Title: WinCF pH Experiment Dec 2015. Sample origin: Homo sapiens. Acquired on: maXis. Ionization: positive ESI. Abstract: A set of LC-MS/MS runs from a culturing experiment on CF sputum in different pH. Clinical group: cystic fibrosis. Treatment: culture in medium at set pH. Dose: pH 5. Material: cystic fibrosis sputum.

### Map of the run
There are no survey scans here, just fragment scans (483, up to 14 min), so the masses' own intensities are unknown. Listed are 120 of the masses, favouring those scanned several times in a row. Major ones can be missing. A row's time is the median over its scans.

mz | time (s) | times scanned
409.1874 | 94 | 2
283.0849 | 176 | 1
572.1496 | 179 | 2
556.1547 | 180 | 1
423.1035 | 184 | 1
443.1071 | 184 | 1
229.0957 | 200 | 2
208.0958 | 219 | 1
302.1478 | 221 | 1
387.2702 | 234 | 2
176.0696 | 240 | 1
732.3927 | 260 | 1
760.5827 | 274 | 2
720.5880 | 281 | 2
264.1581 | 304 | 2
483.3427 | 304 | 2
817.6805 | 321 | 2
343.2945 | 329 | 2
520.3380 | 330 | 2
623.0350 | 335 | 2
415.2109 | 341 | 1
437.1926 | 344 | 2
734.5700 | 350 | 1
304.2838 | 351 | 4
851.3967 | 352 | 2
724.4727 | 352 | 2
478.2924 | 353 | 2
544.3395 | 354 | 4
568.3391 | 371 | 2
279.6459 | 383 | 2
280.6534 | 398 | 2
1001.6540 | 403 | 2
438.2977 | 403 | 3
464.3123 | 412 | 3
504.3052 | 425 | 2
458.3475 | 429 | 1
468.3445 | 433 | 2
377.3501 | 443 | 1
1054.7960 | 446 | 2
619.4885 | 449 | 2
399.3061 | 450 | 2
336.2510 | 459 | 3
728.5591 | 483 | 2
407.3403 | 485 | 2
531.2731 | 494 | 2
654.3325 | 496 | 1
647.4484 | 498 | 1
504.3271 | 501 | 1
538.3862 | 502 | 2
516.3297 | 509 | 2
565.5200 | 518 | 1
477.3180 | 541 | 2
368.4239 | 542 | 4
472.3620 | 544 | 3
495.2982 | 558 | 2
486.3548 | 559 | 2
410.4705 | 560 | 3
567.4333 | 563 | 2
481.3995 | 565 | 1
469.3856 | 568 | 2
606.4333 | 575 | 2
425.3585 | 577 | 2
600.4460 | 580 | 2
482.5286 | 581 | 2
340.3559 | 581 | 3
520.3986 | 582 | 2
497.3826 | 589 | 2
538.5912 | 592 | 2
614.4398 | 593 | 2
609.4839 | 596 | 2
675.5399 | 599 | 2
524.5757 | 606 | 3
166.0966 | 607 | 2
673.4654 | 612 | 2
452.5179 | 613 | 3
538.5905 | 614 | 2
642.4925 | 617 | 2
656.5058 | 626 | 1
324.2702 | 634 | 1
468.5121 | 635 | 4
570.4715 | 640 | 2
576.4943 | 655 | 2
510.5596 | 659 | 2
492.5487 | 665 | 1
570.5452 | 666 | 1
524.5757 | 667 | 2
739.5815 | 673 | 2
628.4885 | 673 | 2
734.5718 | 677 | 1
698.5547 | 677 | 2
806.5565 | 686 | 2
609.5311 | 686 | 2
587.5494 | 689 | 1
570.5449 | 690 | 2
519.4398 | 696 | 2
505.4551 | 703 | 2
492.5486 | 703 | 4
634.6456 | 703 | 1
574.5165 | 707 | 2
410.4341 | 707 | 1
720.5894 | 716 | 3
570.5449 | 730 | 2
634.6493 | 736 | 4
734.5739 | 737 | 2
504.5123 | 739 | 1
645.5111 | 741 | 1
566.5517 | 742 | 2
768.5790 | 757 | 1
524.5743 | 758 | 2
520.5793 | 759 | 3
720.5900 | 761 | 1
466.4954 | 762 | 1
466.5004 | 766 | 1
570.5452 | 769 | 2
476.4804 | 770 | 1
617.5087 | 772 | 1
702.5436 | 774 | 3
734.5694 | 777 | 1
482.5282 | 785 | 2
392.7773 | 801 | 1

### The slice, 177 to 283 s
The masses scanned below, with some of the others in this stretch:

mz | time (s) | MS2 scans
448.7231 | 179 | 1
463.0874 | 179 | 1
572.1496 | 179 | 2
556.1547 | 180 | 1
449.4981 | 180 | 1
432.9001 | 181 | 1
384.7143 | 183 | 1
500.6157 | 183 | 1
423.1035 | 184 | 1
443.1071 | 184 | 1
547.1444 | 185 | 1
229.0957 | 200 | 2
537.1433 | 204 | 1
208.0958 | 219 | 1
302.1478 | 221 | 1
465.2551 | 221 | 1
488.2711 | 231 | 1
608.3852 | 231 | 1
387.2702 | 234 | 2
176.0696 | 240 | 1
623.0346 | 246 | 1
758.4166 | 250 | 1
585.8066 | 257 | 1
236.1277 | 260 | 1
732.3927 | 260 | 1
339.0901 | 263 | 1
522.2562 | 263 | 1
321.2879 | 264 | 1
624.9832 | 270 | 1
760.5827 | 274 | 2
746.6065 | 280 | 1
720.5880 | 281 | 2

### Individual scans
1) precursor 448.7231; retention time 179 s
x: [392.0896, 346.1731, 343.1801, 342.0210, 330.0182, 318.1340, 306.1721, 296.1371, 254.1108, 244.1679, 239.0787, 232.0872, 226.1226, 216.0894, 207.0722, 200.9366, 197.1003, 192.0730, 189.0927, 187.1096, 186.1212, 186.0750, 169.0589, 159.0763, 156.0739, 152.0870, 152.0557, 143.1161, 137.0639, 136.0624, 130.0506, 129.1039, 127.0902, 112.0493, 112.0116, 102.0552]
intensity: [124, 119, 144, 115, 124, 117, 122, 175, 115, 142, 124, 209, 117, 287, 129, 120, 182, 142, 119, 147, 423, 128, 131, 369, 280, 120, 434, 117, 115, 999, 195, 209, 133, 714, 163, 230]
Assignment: Low-mass fragments fit 112.0493 C4H6N3O+, 102.0552 C4H8NO2+. No confident formula. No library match.

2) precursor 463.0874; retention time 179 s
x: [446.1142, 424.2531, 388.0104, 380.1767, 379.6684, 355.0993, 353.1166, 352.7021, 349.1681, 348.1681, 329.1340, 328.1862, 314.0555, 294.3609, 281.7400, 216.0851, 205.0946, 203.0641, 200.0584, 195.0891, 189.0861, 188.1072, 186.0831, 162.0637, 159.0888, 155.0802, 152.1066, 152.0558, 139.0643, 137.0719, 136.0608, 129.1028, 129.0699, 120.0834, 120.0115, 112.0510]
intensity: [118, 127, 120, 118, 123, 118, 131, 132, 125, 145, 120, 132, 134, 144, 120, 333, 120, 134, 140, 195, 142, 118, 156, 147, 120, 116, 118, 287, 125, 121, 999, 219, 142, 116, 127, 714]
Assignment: Low-mass fragments fit 129.1028 C6H13N2O+, 129.0699 C10H9+. No confident formula. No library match.

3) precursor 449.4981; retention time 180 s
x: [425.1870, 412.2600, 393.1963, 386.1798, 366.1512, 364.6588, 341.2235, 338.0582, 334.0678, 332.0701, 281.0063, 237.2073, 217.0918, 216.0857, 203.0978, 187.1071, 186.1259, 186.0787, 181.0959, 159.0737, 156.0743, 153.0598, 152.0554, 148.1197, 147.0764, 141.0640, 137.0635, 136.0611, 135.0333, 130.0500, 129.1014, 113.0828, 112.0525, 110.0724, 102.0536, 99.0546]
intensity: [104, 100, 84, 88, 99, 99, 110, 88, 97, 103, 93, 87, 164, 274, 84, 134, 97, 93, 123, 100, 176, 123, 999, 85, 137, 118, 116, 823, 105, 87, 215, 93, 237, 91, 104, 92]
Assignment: Low-mass fragments fit 130.0500 C5H8NO3+, 102.0536 C4H8NO2+, 99.0546 C4H7N2O+. No confident formula. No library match.

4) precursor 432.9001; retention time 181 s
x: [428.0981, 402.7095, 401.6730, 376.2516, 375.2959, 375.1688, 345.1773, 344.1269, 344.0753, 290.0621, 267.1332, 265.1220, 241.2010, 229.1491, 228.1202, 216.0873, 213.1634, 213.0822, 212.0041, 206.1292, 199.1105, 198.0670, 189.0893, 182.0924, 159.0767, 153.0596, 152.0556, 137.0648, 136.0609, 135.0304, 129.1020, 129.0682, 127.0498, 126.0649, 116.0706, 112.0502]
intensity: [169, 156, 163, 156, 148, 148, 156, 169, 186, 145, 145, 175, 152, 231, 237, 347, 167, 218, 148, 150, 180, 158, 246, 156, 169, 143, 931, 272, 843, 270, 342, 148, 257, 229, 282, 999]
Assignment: Low-mass fragments fit 116.0706 C5H10NO2+. No confident formula. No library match.

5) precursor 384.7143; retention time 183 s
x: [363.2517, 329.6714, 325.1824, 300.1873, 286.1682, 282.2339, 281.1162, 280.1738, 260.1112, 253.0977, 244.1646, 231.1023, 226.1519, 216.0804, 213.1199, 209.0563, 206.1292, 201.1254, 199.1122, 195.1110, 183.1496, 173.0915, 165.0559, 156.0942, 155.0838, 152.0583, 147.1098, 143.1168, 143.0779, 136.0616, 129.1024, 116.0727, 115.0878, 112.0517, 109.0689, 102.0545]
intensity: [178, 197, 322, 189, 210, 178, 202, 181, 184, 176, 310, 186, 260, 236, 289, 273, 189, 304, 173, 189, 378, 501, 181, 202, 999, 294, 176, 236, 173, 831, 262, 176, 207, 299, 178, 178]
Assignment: Low-mass fragments fit 129.1024 C6H13N2O+, 102.0545 C4H8NO2+. No confident formula. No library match.

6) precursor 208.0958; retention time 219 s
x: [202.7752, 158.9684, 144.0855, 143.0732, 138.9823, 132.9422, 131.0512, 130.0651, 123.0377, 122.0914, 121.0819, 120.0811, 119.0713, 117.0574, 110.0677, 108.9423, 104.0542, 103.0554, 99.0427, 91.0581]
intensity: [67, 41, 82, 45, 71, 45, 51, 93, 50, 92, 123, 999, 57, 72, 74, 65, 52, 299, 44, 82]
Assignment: Low-mass fragments fit 130.0651 C9H8N+, 120.0811 C8H10N+. Formula candidates: C11H14NO3+, score 0.42. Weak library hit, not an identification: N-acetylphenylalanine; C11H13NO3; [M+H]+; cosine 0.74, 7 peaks.

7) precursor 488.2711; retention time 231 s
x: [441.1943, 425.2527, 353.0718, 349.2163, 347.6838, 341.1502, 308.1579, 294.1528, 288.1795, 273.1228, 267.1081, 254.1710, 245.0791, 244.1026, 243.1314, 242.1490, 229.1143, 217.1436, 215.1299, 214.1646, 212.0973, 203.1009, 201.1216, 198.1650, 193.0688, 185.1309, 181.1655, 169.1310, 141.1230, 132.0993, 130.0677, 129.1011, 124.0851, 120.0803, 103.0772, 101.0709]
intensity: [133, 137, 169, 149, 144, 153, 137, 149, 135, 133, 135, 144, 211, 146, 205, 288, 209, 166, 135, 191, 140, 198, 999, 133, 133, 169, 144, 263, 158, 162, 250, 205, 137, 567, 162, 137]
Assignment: Low-mass fragments fit 120.0803 C8H10N+, 101.0709 C4H9N2O+. No confident formula. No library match.

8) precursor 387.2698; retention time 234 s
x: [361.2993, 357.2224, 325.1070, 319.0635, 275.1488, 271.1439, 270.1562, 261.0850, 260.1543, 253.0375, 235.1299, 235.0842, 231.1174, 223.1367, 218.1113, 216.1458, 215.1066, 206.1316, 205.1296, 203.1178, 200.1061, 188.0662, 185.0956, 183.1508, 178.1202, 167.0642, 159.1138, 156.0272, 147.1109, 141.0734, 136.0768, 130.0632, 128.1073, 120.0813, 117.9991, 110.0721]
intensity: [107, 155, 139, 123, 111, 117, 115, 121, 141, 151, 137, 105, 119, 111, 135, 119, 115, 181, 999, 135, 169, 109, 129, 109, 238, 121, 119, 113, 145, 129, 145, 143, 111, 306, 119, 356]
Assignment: Low-mass fragments fit 128.1073 C7H14NO+, 120.0813 C8H10N+. No confident formula. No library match.

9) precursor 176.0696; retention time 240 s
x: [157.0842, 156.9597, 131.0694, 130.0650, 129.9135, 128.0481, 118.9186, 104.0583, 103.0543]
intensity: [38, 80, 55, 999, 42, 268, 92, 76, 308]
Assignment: [M+H]+ of C10H9NO2; best candidate, uncertain: Indole-3-acetic acid, O=C(O)Cc1c[nH]c2ccccc12. Confidence 0.69.
Annotated peaks:
- 103.0543 C8H7+ loss of C2H3NO2
- 128.0481 C9H6N+ loss of CH4O2
- 130.0650 C9H8N+ loss of CH2O2
Chance of each structure for C10H9NO2 [M+H]+:
- 0.69 Indole-3-acetic acid, O=C(O)Cc1c[nH]c2ccccc12
- 0.31 other

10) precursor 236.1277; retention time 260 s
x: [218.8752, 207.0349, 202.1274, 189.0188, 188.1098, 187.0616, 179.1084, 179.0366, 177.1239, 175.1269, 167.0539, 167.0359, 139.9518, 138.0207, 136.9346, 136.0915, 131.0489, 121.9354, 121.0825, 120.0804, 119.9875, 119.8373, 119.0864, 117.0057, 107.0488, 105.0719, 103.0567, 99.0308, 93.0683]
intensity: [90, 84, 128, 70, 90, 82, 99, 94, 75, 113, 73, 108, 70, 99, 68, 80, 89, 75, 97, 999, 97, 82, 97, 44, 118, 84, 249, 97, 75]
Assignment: C13H18NO3+; most likely C13H17NO3 as [M+H]+. No structure assigned. Confidence 0.85.
Annotated peaks:
- 107.0488 C7H7O+
- 120.0804 C8H10N+
- 131.0489 C9H7O+
Chance of each structure for C13H17NO3 [M+H]+:
- 0.11 Phe-C4:0, CCCC(=O)NC(Cc1ccccc1)C(=O)O
- 0.10 2-(2-methylpropanoylamino)-3-phenylpropanoic acid, CC(C)C(=O)NC(Cc1ccccc1)C(=O)O
- 0.79 other

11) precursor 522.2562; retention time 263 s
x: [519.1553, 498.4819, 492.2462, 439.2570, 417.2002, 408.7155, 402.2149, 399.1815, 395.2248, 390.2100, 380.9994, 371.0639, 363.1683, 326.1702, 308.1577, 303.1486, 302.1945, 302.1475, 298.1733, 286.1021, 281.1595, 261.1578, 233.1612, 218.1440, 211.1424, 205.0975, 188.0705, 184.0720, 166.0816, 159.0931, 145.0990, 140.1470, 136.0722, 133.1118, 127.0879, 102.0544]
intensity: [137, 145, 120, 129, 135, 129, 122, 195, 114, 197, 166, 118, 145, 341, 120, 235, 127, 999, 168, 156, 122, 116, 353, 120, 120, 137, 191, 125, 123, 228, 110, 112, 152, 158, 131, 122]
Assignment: Precursor loses CH2O to 492.2462. Low-mass fragments fit 102.0544 C4H8NO2+. No confident formula. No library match.

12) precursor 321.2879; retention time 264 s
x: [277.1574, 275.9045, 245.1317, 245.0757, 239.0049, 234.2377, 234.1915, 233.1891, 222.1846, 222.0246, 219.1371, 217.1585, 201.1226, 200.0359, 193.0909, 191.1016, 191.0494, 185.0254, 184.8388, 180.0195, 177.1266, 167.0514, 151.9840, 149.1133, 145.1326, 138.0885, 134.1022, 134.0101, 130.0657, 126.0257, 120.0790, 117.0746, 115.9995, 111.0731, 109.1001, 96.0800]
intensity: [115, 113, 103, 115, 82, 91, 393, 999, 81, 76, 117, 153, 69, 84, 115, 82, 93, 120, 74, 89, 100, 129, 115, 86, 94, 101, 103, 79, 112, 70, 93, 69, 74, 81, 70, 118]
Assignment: Low-mass fragments fit 96.0800 C6H10N+. No confident formula. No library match.

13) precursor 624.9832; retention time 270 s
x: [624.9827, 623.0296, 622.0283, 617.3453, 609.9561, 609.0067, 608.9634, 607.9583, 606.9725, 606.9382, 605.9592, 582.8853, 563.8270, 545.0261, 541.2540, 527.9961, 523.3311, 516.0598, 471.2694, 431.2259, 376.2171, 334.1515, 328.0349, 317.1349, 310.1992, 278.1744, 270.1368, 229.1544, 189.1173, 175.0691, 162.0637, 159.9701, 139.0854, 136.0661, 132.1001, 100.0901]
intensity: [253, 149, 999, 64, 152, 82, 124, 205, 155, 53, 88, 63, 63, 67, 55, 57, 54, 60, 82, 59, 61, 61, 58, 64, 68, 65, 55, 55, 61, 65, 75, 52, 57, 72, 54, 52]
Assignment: Precursor loses NH3 to 607.9583, H2O to 606.9725. No confident formula. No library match.

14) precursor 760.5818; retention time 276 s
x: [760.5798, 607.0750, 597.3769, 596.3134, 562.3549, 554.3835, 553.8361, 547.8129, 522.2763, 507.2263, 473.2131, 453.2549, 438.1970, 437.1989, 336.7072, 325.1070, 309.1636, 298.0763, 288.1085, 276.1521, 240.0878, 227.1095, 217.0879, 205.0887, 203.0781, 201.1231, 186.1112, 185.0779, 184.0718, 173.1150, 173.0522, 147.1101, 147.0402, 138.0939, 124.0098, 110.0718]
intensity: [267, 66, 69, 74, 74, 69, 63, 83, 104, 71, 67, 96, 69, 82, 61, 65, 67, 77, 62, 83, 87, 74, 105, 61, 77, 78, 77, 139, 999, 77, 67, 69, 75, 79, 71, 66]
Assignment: [M+H]+ of PC 34:1, C42H82NO8P (rule-based lipid annotation).
Annotated peaks:
- 184.0718 C5H15NO4P+
- 186.1112 C9H16NO3+
- 217.0879 C16H11N+•
- 554.3835 C27H57NO8P+
- 760.5798 C42H83NO8P+ precursor

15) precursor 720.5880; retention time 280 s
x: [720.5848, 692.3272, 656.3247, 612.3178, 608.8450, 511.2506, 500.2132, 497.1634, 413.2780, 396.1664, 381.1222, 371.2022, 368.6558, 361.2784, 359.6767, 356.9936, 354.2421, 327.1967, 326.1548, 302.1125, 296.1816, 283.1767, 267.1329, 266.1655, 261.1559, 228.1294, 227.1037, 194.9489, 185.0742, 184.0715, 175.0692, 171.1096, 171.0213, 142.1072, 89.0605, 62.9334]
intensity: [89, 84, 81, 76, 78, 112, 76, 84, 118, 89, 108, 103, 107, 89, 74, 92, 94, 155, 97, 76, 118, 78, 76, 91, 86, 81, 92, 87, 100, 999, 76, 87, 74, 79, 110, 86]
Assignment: ether phosphatidylcholine; PC O-32:0; C40H82NO7P; [M+H]+.
Annotated peaks:
- 184.0715 C5H15NO4P+
- 227.1037 C8H20O5P+
- 267.1329 C11H24O5P+
- 720.5848 C40H83NO7P+ precursor

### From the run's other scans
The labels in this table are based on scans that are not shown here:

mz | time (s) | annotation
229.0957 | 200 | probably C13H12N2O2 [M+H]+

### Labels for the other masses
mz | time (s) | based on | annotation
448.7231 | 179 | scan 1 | unlabelled
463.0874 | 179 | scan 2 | unlabelled
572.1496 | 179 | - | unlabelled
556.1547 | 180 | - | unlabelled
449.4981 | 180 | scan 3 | unlabelled
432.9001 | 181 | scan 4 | unlabelled
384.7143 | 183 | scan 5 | unlabelled
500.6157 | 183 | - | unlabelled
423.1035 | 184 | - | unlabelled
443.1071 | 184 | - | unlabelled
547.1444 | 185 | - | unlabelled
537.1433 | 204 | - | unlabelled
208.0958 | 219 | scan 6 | unlabelled
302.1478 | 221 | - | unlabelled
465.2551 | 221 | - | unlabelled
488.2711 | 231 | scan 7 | unlabelled
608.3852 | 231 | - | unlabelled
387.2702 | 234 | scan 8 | unlabelled
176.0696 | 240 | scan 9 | tentatively Indole-3-acetic acid, C10H9NO2 [M+H]+
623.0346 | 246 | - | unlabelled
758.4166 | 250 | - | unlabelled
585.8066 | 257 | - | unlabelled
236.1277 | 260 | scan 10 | probably C13H17NO3 [M+H]+
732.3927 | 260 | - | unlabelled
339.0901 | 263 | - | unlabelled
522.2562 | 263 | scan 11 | unlabelled
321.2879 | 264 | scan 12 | unlabelled
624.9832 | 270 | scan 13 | unlabelled
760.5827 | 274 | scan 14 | PC 34:1, C42H82NO8P [M+H]+
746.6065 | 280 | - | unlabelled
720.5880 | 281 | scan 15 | PC O-32:0, C40H82NO7P [M+H]+